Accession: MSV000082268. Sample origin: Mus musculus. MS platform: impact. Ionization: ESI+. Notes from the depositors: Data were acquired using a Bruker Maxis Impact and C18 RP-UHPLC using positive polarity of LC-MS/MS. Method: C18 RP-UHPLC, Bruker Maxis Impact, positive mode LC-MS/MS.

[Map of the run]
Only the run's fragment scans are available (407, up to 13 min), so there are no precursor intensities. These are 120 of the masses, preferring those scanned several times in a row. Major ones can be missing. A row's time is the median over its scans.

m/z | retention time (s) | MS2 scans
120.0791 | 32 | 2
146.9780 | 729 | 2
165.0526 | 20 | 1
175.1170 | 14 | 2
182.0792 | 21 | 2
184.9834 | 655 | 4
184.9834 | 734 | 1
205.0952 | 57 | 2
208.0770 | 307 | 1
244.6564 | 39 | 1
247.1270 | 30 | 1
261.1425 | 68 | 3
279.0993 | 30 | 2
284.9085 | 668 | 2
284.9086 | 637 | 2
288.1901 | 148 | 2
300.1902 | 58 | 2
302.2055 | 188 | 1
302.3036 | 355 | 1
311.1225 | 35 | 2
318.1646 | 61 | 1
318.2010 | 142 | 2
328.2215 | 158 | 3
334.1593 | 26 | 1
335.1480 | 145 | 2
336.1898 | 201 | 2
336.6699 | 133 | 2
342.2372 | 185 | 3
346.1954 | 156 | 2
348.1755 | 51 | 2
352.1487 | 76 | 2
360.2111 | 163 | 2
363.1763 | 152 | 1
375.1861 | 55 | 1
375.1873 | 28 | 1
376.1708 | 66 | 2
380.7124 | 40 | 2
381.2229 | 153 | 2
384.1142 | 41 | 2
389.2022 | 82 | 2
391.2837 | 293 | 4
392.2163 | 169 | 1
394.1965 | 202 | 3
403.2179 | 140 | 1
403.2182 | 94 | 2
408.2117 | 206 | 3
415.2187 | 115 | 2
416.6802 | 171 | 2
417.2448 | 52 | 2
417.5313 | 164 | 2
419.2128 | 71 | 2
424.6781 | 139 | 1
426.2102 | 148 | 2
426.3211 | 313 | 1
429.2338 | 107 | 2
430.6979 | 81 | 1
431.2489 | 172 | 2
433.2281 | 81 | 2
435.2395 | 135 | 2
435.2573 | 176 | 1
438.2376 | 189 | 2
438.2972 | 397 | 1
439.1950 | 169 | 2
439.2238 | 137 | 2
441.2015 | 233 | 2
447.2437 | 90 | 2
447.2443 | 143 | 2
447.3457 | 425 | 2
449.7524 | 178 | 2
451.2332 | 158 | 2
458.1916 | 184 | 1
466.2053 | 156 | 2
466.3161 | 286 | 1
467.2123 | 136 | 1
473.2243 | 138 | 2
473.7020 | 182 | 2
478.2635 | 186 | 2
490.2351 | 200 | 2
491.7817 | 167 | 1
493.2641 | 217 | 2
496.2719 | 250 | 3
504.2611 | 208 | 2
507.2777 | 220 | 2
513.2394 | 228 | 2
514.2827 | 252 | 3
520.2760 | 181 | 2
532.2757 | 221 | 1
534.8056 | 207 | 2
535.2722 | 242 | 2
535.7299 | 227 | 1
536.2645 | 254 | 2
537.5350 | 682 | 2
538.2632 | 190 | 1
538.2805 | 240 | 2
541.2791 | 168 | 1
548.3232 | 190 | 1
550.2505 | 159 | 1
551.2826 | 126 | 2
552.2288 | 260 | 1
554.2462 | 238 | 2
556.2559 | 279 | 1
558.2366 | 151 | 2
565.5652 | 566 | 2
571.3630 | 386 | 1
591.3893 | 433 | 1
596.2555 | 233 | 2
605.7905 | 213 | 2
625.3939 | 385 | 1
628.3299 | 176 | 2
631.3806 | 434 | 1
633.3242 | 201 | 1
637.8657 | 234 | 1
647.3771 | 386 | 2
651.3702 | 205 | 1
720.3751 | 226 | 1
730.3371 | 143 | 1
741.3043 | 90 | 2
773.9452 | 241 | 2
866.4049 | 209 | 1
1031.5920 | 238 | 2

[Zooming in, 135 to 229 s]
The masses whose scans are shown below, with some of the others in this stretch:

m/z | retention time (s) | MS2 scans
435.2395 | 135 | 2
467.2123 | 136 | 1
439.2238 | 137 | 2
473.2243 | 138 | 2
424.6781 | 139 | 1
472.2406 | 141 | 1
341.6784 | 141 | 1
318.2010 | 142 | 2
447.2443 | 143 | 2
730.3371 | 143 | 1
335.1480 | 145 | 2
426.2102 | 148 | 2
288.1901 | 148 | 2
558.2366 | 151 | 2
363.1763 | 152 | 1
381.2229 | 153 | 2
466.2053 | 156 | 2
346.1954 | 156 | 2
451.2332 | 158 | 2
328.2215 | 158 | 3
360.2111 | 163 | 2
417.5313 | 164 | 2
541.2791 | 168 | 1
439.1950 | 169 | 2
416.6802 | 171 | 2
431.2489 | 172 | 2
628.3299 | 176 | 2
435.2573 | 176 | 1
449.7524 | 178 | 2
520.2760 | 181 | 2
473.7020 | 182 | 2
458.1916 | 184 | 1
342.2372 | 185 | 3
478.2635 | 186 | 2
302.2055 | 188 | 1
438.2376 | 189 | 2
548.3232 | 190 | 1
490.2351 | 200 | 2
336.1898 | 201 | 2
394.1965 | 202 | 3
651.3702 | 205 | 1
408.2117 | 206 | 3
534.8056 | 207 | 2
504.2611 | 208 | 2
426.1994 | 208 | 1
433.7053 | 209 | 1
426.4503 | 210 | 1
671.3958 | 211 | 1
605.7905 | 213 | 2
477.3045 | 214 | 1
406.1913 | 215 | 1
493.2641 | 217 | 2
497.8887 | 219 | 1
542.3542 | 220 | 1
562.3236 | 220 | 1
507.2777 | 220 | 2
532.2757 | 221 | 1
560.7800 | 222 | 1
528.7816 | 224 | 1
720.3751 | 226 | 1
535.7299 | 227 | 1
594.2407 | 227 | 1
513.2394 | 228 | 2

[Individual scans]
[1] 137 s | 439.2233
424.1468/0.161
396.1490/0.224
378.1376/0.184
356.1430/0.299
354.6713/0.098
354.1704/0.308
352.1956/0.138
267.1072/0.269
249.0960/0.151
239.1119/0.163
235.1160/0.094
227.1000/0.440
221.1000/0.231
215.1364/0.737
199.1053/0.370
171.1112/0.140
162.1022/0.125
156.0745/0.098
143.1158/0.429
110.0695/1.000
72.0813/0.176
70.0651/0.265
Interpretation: Low-mass fragments fit 72.0813 C4H10N+, 70.0651 C4H8N+. Often a marker: 70.0651 (proline immonium); isomers are possible.

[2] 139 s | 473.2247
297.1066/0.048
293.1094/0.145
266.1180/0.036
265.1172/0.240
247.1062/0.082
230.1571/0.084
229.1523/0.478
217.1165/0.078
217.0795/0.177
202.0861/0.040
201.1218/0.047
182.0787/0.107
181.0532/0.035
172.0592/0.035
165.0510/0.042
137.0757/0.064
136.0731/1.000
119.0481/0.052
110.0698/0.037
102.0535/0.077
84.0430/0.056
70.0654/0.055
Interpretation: Likely formula C20H32N4O9 ([M+H]+, ion C20H33N4O9+).
Peaks: 70.0654: C4H8N+ | 84.0430: C4H6NO+ | 102.0535: C4H8NO2+ | 119.0481: C8H7O+ | 182.0787: C9H12NO3+ | 201.1218: C9H17N2O3+ | 217.0795: C8H13N2O5+ | 217.1165: C9H17N2O4+ | 229.1523: C11H21N2O3+ | 247.1062: C13H15N2O3+ | 293.1094: C14H17N2O5+

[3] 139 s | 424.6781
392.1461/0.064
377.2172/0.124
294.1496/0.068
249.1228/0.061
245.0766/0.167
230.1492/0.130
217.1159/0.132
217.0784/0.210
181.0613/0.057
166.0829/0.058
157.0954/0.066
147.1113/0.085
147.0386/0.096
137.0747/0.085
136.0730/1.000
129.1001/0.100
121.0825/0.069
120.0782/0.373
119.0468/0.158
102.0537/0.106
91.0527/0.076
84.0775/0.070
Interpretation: Low-mass fragments fit 102.0537 C4H8NO2+.

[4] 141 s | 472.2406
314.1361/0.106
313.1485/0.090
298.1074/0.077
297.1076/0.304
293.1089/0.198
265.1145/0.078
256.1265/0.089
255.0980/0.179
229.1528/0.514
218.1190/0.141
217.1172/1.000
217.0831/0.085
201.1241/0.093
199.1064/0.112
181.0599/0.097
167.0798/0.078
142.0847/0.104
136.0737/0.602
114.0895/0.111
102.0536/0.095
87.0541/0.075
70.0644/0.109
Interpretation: Likely formula C20H33N5O8 ([M+H]+, ion C20H34N5O8+).
Peaks: 70.0644: C4H8N+ | 87.0541: C3H7N2O+ | 102.0536: C4H8NO2+ | 114.0895: C6H12NO+ | 136.0737: C8H10NO+ | 142.0847: C7H12NO2+ | 167.0798: C8H11N2O2+ | 181.0599: C8H9N2O3+ | 199.1064: C9H15N2O3+ | 217.0831: C13H13O3+ | 217.1172: C9H17N2O4+ | 229.1528: C11H21N2O3+ | 255.0980: C16H15O3+ | 256.1265: C11H18N3O4+ | 265.1145: C13H17N2O4+ | 293.1089: C14H17N2O5+ | 313.1485: C13H21N4O5+ | 314.1361: C18H20NO4+
Ranked candidates for C20H33N5O8 [M+H]+: 17% CC(=O)NC(C(=O)NC(CC(N)=O)C(=O)N1CCCC1C(=O)NC(C(=O)O)C(C)O)C(C)C (in silico) | 83% not listed

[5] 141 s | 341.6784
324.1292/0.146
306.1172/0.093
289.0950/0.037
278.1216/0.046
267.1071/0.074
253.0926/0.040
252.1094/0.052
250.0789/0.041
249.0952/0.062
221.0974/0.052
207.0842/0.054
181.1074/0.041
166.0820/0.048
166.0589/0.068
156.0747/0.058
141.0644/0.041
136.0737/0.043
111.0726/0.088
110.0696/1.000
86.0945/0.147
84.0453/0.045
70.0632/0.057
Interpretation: Low-mass fragments fit 86.0945 C5H12N+, 70.0632 C4H8N+.

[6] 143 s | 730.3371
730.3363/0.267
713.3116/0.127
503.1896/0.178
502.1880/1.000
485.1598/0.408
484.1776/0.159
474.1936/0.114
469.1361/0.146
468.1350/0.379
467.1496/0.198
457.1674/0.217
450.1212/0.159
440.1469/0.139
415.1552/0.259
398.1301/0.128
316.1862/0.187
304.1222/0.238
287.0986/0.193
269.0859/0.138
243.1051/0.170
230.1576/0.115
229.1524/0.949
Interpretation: Unknown.

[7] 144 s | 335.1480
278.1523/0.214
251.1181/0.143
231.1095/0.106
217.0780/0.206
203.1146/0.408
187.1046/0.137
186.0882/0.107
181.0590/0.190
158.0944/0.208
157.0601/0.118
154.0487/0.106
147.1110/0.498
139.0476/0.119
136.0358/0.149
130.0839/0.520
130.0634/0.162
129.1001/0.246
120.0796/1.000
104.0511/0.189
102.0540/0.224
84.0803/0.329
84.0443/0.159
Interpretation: Low-mass fragments fit 102.0540 C4H8NO2+, 84.0803 C5H10N+, 84.0443 C4H6NO+. Often a marker: 84.0803 (lysine or pipecolate immonium), 84.0443 (glutamate or glutamine fragment); isomers are possible.

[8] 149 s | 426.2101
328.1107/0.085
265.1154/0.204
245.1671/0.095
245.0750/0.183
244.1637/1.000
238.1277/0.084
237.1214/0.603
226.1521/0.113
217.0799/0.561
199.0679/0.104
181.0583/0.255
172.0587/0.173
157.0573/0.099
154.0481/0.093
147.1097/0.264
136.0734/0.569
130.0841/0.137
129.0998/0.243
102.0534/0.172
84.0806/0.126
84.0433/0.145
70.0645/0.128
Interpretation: Low-mass fragments fit 102.0534 C4H8NO2+, 84.0806 C5H10N+, 84.0433 C4H6NO+, 70.0645 C4H8N+.

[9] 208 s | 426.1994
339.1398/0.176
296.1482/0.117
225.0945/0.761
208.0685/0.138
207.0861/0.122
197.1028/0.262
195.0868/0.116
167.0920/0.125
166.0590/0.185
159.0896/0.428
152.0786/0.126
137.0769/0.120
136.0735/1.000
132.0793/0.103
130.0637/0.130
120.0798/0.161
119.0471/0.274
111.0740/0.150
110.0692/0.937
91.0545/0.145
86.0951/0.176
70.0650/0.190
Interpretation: Low-mass fragments fit 132.0793 C9H10N+, 130.0637 C9H8N+, 86.0951 C5H12N+, 70.0650 C4H8N+. Often a marker: 86.0951 (leucine or isoleucine immonium), 70.0650 (proline immonium); isomers are possible.

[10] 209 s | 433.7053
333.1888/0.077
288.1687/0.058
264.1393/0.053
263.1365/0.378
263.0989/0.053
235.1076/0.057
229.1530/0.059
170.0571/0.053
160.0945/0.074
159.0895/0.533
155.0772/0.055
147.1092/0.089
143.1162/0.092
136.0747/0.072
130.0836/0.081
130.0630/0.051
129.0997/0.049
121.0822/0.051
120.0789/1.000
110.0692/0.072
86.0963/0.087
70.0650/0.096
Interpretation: Low-mass fragments fit 86.0963 C5H12N+, 70.0650 C4H8N+.

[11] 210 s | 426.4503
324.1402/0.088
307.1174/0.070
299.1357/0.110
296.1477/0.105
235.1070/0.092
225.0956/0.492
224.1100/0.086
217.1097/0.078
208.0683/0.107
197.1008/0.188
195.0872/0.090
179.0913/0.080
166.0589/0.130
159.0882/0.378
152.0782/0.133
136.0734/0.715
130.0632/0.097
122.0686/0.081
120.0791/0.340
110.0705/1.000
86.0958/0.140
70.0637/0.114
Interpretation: Low-mass fragments fit 86.0958 C5H12N+, 70.0637 C4H8N+.

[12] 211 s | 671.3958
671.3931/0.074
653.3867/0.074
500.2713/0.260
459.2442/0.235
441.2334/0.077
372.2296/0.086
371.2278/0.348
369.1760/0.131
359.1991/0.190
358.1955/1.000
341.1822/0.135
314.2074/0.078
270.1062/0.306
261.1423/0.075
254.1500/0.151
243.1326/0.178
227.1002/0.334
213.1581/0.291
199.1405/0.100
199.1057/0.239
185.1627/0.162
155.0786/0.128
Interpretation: Likely formula C31H54N6O10 ([M+H]+, ion C31H55N6O10+).
Peaks: 185.1627: C10H21N2O+ | 199.1057: C9H15N2O3+ | 213.1581: C11H21N2O2+ | 270.1062: C11H16N3O5+ | 314.2074: C20H28NO2+ | 341.1822: C20H25N2O3+ | 441.2334: C20H33N4O7+ | 671.3931: precursor

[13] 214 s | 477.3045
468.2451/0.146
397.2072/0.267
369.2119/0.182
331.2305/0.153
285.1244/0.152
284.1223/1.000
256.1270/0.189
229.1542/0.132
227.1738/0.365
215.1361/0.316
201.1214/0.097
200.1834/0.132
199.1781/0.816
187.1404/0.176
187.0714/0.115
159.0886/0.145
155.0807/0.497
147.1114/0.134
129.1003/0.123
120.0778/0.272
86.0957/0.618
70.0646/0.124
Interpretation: Low-mass fragments fit 86.0957 C5H12N+, 70.0646 C4H8N+. Often a marker: 86.0957 (leucine or isoleucine immonium); isomers are possible.

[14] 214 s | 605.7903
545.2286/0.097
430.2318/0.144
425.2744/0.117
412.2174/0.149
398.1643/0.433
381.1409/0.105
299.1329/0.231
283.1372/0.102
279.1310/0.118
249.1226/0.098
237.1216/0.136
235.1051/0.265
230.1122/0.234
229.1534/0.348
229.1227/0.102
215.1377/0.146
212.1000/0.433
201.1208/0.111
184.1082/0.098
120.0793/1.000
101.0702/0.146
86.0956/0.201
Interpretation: Low-mass fragments fit 101.0702 C4H9N2O+, 86.0956 C5H12N+. Often a marker: 86.0956 (leucine or isoleucine immonium); isomers are possible.

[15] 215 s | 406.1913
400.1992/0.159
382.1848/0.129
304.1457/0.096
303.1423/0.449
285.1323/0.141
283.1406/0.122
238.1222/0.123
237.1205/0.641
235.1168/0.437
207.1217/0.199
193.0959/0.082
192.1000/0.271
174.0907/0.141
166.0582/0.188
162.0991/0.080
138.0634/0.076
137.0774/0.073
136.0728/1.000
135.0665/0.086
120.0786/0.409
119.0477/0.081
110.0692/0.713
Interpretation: Unknown.

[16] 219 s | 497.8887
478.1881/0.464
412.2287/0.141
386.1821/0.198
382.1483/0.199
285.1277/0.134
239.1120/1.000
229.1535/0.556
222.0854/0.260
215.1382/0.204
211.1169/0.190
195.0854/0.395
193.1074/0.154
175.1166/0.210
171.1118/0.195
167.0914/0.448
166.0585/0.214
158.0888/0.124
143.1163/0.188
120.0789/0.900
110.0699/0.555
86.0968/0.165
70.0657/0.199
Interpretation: Low-mass fragments fit 86.0968 C5H12N+, 70.0657 C4H8N+. Often a marker: 86.0968 (leucine or isoleucine immonium), 70.0657 (proline immonium); isomers are possible.

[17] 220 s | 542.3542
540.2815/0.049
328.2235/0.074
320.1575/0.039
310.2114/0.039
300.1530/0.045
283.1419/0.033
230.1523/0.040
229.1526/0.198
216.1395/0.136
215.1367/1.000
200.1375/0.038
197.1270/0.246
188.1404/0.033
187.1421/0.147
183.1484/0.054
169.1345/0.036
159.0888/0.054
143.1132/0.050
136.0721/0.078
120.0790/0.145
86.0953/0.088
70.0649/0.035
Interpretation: Likely formula C26H47N5O7 ([M+H]+, ion C26H48N5O7+).
Peaks: 86.0953: C5H12N+ | 159.0888: C10H11N2+ | 183.1484: C10H19N2O+ | 187.1421: C9H19N2O2+ | 197.1270: C10H17N2O2+ | 215.1367: C10H19N2O3+ | 229.1526: C11H21N2O3+ | 230.1523: C15H20NO+ | 300.1530: C13H22N3O5+

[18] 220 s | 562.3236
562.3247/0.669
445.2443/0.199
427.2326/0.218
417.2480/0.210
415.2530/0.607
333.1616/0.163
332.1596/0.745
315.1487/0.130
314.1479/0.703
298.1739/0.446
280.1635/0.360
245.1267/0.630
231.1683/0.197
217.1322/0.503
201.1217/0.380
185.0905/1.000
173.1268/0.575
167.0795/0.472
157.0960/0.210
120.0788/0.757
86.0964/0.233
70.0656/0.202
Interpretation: Low-mass fragments fit 86.0964 C5H12N+, 70.0656 C4H8N+. Often a marker: 86.0964 (leucine or isoleucine immonium), 70.0656 (proline immonium); isomers are possible.

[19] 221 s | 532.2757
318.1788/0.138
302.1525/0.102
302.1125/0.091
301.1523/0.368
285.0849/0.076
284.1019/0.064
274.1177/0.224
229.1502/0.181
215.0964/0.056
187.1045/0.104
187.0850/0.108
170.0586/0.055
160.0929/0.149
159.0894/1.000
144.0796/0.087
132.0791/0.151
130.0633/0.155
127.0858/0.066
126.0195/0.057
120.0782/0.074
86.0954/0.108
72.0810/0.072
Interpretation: Likely formula C26H37N5O7 ([M+H]+, ion C26H38N5O7+). Class: Polypeptides.
Peaks: 72.0810: C4H10N+ | 86.0954: C5H12N+ | 127.0858: C6H11N2O+ | 130.0633: C9H8N+ | 132.0791: C9H10N+ | 144.0796: C10H10N+ | 159.0894: C10H11N2+ | 170.0586: C11H8NO+ | 187.0850: C11H11N2O+ | 215.0964: C4H15N4O6+ | 285.0849: C15H13N2O4+ | 301.1523: C17H21N2O3+ | 302.1125: C15H16N3O4+ | 318.1788: C17H24N3O3+
Ranked candidates for C26H37N5O7 [M+H]+: 8% CCC(C)C(NC(=O)C(Cc1c[nH]c2ccccc12)NC(=O)C(CC(=O)O)NC(=O)C(N)C(C)C)C(=O)O (in silico) | 4% CC(C)CC(NC(=O)C(Cc1c[nH]c2ccccc12)NC(=O)C(CC(=O)O)NC(=O)C(N)C(C)C)C(=O)O (in silico) | 88% not listed

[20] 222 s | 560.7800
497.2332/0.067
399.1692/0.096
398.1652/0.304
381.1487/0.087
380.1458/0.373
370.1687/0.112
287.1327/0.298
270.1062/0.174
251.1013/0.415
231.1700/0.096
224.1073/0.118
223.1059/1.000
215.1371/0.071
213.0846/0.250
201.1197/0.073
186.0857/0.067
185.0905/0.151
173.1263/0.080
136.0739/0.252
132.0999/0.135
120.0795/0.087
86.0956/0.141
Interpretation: Low-mass fragments fit 86.0956 C5H12N+.

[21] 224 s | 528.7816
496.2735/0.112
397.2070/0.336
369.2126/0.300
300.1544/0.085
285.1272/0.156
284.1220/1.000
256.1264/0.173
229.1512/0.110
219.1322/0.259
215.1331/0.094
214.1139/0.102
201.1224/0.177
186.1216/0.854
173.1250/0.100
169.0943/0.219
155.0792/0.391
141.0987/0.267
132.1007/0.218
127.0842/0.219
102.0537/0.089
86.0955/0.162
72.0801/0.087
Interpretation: Low-mass fragments fit 102.0537 C4H8NO2+, 86.0955 C5H12N+, 72.0801 C4H10N+. Often a marker: 86.0955 (leucine or isoleucine immonium); isomers are possible.

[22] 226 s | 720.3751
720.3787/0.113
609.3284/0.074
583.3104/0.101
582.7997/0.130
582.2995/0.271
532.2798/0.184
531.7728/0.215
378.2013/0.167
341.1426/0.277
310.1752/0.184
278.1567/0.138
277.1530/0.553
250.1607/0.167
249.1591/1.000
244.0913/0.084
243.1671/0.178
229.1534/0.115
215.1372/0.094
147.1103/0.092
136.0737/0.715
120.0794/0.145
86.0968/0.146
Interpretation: Low-mass fragments fit 147.1103 C6H15N2O2+, 86.0968 C5H12N+.

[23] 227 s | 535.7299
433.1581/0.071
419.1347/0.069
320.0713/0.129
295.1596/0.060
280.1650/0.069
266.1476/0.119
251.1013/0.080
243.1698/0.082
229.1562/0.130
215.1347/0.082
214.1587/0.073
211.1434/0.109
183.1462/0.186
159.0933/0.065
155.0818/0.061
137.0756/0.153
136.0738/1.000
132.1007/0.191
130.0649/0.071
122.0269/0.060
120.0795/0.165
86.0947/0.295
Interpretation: Low-mass fragments fit 130.0649 C9H8N+, 86.0947 C5H12N+. Often a marker: 86.0947 (leucine or isoleucine immonium); isomers are possible.

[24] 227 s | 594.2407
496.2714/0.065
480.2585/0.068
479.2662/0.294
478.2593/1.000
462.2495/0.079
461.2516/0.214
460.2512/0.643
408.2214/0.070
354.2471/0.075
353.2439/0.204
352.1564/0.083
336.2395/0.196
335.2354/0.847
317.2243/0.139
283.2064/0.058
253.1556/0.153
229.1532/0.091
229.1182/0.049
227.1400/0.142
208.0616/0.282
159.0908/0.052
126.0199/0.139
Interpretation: Likely formula C26H43NO10S2 ([M+H]+, ion C26H44NO10S2+). Class: Steroids and steroid derivatives.
Peaks: 126.0199: C2H8NO3S+ | 208.0616: C7H14NO4S+ | 227.1400: C16H19O+ | 229.1182: C15H17O2+ | 253.1556: C18H21O+ | 283.2064: C17H31OS+ | 353.2439: C24H33O2+ | 462.2495: C22H40NO7S+ | 480.2585: C22H42NO8S+ | 496.2714: C26H42NO6S+ loss of H2O4S

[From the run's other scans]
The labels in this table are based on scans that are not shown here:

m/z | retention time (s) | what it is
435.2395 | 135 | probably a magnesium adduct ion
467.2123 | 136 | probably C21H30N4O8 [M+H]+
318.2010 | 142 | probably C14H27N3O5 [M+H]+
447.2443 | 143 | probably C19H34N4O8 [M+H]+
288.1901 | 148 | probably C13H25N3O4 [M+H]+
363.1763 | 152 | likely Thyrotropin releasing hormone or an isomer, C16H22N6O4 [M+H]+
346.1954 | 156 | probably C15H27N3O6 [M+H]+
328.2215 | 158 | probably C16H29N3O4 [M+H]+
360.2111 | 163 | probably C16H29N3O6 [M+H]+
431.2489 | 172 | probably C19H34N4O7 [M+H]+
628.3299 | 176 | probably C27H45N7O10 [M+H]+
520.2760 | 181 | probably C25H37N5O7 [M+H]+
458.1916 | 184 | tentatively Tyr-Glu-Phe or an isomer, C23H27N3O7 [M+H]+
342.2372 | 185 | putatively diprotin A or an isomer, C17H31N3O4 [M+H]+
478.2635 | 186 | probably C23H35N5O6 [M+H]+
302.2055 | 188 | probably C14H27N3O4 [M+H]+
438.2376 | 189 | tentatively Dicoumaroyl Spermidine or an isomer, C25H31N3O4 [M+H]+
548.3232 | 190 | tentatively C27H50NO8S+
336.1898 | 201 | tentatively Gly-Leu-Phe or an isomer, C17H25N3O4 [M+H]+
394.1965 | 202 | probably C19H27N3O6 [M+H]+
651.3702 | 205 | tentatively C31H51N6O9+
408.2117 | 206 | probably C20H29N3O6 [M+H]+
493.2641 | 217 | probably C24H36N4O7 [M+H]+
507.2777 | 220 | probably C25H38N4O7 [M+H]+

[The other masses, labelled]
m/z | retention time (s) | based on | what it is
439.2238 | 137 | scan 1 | not assigned
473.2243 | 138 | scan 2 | probably C20H32N4O9 [M+H]+
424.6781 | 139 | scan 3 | not assigned
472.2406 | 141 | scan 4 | probably C20H33N5O8 [M+H]+
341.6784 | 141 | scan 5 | not assigned
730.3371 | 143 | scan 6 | not assigned
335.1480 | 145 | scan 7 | not assigned
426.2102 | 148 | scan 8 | not assigned
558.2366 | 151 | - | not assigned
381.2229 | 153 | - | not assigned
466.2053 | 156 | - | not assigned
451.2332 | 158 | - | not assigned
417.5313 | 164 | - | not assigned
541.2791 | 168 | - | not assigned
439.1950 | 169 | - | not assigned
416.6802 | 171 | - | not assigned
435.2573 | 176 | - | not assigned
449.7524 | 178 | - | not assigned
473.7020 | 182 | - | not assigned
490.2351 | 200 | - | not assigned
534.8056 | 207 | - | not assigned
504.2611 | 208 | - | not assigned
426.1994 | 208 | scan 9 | not assigned
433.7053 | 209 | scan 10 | not assigned
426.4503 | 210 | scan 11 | not assigned
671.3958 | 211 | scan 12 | probably C31H54N6O10 [M+H]+
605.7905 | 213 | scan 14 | not assigned
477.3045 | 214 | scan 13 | not assigned
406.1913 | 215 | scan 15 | not assigned
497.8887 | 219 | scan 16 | not assigned
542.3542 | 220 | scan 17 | probably C26H47N5O7 [M+H]+
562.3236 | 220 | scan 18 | not assigned
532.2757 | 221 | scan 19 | probably C26H37N5O7 [M+H]+
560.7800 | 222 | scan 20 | not assigned
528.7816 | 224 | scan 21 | not assigned
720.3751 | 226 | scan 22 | not assigned
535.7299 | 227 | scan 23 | not assigned
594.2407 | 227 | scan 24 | probably C26H43NO10S2 [M+H]+
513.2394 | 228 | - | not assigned